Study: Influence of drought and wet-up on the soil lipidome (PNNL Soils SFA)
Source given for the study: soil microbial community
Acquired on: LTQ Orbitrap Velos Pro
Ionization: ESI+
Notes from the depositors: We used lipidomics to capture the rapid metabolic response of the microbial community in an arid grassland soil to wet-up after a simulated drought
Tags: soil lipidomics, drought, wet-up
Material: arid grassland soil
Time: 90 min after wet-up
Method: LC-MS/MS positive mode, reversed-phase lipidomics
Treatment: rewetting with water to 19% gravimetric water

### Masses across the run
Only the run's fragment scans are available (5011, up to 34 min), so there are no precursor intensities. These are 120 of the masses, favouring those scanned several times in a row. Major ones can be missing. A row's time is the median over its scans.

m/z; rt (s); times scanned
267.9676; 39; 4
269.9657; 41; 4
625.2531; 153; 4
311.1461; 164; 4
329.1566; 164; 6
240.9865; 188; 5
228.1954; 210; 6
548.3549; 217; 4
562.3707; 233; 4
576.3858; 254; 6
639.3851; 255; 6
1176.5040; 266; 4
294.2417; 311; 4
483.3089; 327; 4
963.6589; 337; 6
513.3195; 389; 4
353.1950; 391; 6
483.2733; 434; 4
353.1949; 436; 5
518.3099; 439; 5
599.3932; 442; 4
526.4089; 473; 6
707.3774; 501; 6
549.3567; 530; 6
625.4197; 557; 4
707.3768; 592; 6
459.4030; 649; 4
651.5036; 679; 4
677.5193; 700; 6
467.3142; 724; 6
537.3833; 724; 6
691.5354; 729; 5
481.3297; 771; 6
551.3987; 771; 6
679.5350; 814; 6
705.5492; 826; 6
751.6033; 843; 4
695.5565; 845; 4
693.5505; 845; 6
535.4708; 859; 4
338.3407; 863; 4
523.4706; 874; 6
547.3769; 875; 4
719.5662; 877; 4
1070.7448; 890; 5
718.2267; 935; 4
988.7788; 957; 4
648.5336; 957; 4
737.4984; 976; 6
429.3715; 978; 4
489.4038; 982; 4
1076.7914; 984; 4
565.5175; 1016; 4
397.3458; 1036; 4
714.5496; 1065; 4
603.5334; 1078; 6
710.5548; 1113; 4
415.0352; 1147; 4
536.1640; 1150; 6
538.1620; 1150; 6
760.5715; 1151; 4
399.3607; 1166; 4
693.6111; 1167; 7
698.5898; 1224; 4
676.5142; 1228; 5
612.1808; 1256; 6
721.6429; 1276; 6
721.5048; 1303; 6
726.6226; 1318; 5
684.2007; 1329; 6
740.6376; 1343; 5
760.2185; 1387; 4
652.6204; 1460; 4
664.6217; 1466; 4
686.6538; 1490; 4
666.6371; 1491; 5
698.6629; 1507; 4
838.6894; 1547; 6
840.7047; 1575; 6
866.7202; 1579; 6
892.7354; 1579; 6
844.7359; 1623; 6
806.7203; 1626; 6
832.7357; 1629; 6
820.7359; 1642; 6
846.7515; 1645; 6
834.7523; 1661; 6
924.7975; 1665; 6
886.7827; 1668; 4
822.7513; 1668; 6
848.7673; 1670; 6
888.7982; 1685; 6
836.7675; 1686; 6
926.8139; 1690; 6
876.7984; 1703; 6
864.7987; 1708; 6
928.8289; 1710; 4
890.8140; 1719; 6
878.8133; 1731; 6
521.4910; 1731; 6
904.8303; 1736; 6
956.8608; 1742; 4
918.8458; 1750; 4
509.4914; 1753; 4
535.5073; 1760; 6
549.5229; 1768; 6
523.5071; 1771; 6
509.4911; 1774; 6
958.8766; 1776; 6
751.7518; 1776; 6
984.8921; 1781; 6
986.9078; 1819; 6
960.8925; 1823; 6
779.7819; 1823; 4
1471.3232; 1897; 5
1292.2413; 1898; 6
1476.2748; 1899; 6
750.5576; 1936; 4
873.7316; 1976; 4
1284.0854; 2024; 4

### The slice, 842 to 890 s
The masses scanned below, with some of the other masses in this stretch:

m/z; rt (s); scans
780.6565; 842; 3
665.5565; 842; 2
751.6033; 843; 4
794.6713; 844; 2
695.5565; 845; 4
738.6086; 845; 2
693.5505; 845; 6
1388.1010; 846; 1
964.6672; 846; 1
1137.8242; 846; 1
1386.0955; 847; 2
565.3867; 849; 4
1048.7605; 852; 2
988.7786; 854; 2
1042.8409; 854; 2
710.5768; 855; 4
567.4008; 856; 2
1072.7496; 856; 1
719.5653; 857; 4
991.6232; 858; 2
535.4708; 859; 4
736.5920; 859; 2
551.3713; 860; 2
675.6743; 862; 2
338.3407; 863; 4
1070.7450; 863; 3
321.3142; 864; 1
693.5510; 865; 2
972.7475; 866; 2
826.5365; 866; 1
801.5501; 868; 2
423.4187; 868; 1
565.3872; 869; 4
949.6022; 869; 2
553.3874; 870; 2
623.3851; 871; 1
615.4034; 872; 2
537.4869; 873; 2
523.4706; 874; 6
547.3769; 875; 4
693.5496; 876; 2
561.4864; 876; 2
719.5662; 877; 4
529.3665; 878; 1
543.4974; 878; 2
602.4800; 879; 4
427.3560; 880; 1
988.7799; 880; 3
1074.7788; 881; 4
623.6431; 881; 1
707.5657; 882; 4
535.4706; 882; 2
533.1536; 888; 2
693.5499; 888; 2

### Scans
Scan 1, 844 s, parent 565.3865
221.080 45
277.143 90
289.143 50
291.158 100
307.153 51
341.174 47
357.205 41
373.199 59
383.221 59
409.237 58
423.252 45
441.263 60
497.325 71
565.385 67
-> Ion formula C36H53O5+; adduct and structure open. (p = 0.92). Likely class: Prenol lipids.
Annotated peaks:
221.080: C12H13O4+
277.143: C16H21O4+
289.143: C17H21O4+
291.158: C17H23O4+
307.153: C17H23O5+
341.174: C21H25O4+
357.205: C22H29O4+
373.199: C22H29O5+
383.221: C24H31O4+
409.237: C26H33O4+
423.252: C27H35O4+
441.263: C27H37O5+
497.325: C31H45O5+
565.385: C36H53O5+ (precursor)

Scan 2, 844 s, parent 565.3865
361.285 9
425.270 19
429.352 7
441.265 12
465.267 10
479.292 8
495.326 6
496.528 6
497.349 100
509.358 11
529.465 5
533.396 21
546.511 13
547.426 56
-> Ion formula C36H53O5+; adduct and structure open. This scan alone may not settle the call. Much of the strong signal is not assigned to this ion.

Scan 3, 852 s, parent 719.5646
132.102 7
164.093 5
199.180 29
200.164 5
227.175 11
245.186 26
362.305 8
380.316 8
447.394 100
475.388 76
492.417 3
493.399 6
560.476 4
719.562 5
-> Fragments with one fitting formula: 132.102 C6H14NO2+. Tentative formulas, best first: C39H80N2O7P+ 0.32. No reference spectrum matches.

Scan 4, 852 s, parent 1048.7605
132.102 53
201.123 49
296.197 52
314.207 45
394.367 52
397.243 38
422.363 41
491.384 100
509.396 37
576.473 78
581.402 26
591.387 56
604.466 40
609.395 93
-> Fragments with one fitting formula: 132.102 C6H14NO2+. Formula: undetermined. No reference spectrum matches.

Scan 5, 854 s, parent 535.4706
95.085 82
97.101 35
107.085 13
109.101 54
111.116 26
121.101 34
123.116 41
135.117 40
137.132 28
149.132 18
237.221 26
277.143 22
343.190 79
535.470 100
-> Fragments with one fitting formula: 149.132 C11H17+, 137.132 C10H17+, 135.117 C10H15+, 123.116 C9H15+, 121.101 C9H13+, 111.116 C8H15+, 109.101 C8H13+, 107.085 C8H11+, 97.101 C7H13+, 95.085 C7H11+. Formula: undetermined. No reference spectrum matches.

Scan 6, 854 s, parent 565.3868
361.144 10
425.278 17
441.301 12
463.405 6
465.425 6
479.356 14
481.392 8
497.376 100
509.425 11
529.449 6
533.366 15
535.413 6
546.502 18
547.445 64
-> Ion formula C36H53O5+; adduct and structure open. This scan alone may not settle the call.

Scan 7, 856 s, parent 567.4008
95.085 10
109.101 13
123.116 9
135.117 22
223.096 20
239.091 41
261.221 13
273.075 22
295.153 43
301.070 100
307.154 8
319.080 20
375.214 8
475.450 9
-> Fragments with one fitting formula: 135.117 C10H15+, 123.116 C9H15+, 109.101 C8H13+, 95.085 C7H11+. Formula: undetermined. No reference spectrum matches.

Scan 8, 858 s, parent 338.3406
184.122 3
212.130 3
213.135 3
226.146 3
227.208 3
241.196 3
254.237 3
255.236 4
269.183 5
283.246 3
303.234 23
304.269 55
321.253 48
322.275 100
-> Ion formula probably C22H44NO+. This scan alone may not settle the call. Much of the strong signal is not assigned to this ion.

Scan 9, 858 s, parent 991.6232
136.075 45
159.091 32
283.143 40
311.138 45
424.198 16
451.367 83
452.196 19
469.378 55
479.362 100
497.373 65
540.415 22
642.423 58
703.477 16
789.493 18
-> Fragments with one fitting formula: 159.091 C10H11N2+, 136.075 C8H10NO+. Commonly read as 159.091 (tryptophan immonium), 136.075 (tyrosine immonium), though other structures fit. Formula: undetermined. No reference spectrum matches.

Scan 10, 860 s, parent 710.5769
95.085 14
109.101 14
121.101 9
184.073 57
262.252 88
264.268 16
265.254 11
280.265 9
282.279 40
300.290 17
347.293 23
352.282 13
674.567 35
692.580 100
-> Fragments with one fitting formula: 121.101 C9H13+, 109.101 C8H13+, 95.085 C7H11+. Formula: undetermined. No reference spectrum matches.

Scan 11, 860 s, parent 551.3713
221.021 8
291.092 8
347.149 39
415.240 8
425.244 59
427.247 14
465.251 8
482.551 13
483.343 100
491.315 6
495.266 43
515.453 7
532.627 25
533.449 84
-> Ion formula probably C35H51O5+. This scan alone may not settle the call. Much of the strong signal is not assigned to this ion.

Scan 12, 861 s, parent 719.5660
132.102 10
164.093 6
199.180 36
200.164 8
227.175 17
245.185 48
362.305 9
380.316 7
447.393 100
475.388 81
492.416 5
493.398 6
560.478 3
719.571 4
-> Fragments with one fitting formula: 164.093 C7H10N5+, 132.102 C6H14NO2+. Tentative formulas, best first: C41H75N4O6+ 0.19. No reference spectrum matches.

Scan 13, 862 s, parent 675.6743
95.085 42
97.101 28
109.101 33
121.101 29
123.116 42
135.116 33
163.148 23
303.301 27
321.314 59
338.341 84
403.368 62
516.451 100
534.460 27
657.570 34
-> Ion formula probably C44H87N2O2+. Another ion of the same compound would help confirm this. (p = 0.81).
Annotated peaks:
95.085: C7H11+
97.101: C7H13+
109.101: C8H13+
121.101: C9H13+
123.116: C9H15+
135.116: C10H15+
163.148: C12H19+
303.301: C17H39N2O2+
321.314: C22H41O+
338.341: C22H44NO+

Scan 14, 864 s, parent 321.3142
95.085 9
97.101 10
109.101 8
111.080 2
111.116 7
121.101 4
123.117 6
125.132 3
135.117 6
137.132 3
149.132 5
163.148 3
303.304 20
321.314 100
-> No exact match. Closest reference: Lactobacillic acid, CCCCCCC1CC1CCCCCCCCCC(=O)O ([M+H-H2O]+ 279.2682), shifted by +42.0470 (+C3H6). That gives C22H41O+.
Annotated peaks:
95.085: C7H11+
97.101: C7H13+
109.101: C8H13+
111.080: C7H11O+
111.116: C8H15+
121.101: C9H13+
123.117: C9H15+
125.132: C9H17+
135.117: C10H15+
137.132: C10H17+
149.132: C11H17+
163.148: C12H19+
303.304: C22H39+
321.314: C22H41O+ (precursor)

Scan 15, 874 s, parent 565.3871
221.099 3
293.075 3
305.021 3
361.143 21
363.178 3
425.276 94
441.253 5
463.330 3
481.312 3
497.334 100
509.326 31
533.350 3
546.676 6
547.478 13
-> Ion formula probably C36H53O5+. This scan alone may not settle the call. Much of the strong signal is not assigned to this ion.

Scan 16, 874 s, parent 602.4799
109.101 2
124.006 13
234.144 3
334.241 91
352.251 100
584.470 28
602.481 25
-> Ion formula probably C34H68NO5S+. This scan alone may not settle the call. (p = 0.68).
Annotated peaks:
124.006: C2H6NO3S+
334.241: C17H36NO3S+
352.251: C17H38NO4S+
584.470: C34H66NO4S+
602.481: C34H68NO5S+ (precursor)

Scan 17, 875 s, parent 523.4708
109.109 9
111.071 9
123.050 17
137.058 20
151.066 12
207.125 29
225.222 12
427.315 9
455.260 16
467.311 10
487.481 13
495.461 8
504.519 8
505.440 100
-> Ion formula C33H63O4+; adduct and structure open. This scan alone may not settle the call.

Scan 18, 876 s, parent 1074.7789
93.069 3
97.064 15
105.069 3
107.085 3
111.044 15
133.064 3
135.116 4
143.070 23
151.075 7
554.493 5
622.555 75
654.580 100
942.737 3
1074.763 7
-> Fragments with one fitting formula: 143.070 C7H11O3+, 111.044 C6H7O2+, 97.064 C6H9O+. Formula: undetermined. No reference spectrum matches.

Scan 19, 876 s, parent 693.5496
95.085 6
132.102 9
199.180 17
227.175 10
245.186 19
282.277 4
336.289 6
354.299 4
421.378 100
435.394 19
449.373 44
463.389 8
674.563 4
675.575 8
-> Fragments with one fitting formula: 132.102 C6H14NO2+, 95.085 C7H11+. Formula: undetermined. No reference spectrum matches.

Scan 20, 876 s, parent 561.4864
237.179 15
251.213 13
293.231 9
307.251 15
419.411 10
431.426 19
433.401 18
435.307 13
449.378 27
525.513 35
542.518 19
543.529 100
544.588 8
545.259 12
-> Ion formula C36H65O4+; adduct and structure open. This scan alone may not settle the call. Much of the strong signal is not assigned to this ion.

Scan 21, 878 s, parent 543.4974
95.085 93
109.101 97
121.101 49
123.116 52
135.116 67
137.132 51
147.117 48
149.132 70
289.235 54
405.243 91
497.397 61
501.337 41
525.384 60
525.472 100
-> Fragments with one fitting formula: 149.132 C11H17+, 147.117 C11H15+, 137.132 C10H17+, 135.116 C10H15+, 123.116 C9H15+, 121.101 C9H13+, 109.101 C8H13+, 95.085 C7H11+. Formula: undetermined. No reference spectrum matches.

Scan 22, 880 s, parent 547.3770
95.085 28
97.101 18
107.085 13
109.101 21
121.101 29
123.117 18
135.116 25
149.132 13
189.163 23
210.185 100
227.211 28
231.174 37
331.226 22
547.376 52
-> Ion formula probably C36H51O4+. Another ion of the same compound would help confirm this. (p = 0.53).
Annotated peaks:
95.085: C7H11+
97.101: C7H13+
107.085: C8H11+
109.101: C8H13+
121.101: C9H13+
123.117: C9H15+
135.116: C10H15+
149.132: C11H17+
189.163: C14H21+
231.174: C16H23O+
331.226: C21H31O3+
547.376: C36H51O4+ (precursor)

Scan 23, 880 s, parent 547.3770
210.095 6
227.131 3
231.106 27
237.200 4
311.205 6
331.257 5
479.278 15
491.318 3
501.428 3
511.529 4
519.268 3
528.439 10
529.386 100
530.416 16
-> Ion formula probably C36H51O4+. Another ion of the same compound would help confirm this. Much of the strong signal is not assigned to this ion.

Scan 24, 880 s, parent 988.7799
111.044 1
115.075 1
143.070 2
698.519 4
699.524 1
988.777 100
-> Fragments with one fitting formula: 143.070 C7H11O3+, 115.075 C6H11O2+, 111.044 C6H7O2+. Formula: undetermined. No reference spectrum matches.

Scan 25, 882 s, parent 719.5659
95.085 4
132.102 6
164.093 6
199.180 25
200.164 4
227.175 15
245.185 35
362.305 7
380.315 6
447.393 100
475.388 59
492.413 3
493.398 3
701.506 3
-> Fragments with one fitting formula: 164.093 C7H10N5+, 132.102 C6H14NO2+. Tentative formulas, best first: C41H75N4O6+ 0.15; C39H80N2O7P+ 0.13. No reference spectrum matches.

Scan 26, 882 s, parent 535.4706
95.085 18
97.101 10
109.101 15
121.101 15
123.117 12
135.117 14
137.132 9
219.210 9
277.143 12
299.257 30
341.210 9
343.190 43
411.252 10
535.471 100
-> Fragments with one fitting formula: 137.132 C10H17+, 135.117 C10H15+, 123.117 C9H15+, 121.101 C9H13+, 109.101 C8H13+, 97.101 C7H13+, 95.085 C7H11+. Formula: undetermined. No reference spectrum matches.

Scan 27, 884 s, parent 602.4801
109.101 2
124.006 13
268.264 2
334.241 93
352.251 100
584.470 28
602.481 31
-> Ion formula probably C34H68NO5S+. This scan alone may not settle the call. (p = 0.85).
Candidates for C34H69NO6S [M+H-H2O]+, with the chance of each:
12% Sulfobacin A, CC(C)CCCCCCCCCCCC(O)CC(=O)NC(CS(=O)(=O)O)C(O)CCCCCCCCCCCC(C)C
88% not listed
Annotated peaks:
124.006: C2H6NO3S+
334.241: C17H36NO3S+
352.251: C17H38NO4S+
584.470: C34H66NO4S+
602.481: C34H68NO5S+ (precursor)

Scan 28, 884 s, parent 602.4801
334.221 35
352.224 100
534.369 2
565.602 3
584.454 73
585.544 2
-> Ion formula probably C34H68NO5S+. This scan alone may not settle the call. Much of the strong signal is not assigned to this ion.

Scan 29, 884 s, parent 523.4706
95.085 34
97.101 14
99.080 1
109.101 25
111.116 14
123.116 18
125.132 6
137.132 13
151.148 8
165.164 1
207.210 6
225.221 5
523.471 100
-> Ion formula probably C33H63O4+.
Annotated peaks:
95.085: C7H11+
97.101: C7H13+
109.101: C8H13+
111.116: C8H15+
123.116: C9H15+
125.132: C9H17+
137.132: C10H17+
151.148: C11H19+
207.210: C15H27+
225.221: C15H29O+
523.471: C33H63O4+ (precursor)

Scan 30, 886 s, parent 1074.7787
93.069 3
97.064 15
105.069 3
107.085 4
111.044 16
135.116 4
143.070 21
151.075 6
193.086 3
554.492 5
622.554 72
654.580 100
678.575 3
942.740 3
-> Fragments with one fitting formula: 143.070 C7H11O3+, 111.044 C6H7O2+, 97.064 C6H9O+. Formula: undetermined. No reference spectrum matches.

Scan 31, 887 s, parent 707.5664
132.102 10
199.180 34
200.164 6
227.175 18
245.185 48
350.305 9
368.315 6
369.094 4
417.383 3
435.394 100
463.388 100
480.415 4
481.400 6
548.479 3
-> Fragments with one fitting formula: 132.102 C6H14NO2+. Tentative formulas, best first: C38H80N2O7P+ 0.19. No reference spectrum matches.

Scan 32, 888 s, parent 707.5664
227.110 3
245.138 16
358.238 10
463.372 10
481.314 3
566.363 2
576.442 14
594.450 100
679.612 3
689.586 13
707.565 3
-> Tentative formulas, best first: C38H80N2O7P+ 0.10. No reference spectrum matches.

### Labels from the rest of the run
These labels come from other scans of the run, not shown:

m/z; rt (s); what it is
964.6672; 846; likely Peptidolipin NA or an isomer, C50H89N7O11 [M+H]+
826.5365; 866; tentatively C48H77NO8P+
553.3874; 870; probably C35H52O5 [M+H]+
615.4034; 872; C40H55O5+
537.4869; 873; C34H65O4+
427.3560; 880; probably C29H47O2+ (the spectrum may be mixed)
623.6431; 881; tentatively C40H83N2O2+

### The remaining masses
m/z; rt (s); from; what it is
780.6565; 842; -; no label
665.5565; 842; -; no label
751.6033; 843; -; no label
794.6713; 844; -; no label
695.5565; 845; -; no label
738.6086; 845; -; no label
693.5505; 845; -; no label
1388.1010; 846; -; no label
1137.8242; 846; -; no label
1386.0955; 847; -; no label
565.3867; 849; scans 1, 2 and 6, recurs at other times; C36H53O5+ (perhaps background, or a peak's tail)
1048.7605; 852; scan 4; no label
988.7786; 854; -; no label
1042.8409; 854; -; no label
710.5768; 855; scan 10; no label
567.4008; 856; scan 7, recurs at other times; no label (perhaps background, or a peak's tail)
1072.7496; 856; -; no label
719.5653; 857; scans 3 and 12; no label
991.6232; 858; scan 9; no label
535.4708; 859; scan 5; no label
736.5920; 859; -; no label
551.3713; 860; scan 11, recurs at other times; tentatively C35H51O5+ (the spectrum may be mixed) (perhaps background, or a peak's tail)
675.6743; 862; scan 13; tentatively C44H87N2O2+
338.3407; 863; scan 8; tentatively C22H44NO+ (the spectrum may be mixed)
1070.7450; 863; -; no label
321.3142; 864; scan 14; C22H41O+
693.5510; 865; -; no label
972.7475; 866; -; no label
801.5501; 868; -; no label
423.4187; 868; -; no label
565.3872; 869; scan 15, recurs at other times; tentatively C36H53O5+ (the spectrum may be mixed) (perhaps background, or a peak's tail)
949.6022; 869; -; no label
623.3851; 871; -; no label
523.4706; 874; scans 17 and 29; probably C33H63O4+
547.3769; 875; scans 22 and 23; tentatively C36H51O4+
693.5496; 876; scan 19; no label
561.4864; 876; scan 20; probably C36H65O4+ (the spectrum may be mixed)
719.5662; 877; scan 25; no label
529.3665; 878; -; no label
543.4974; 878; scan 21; no label
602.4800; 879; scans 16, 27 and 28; tentatively C34H68NO5S+
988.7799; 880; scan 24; no label
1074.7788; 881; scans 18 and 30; no label
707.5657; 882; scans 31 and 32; no label
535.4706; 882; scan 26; no label
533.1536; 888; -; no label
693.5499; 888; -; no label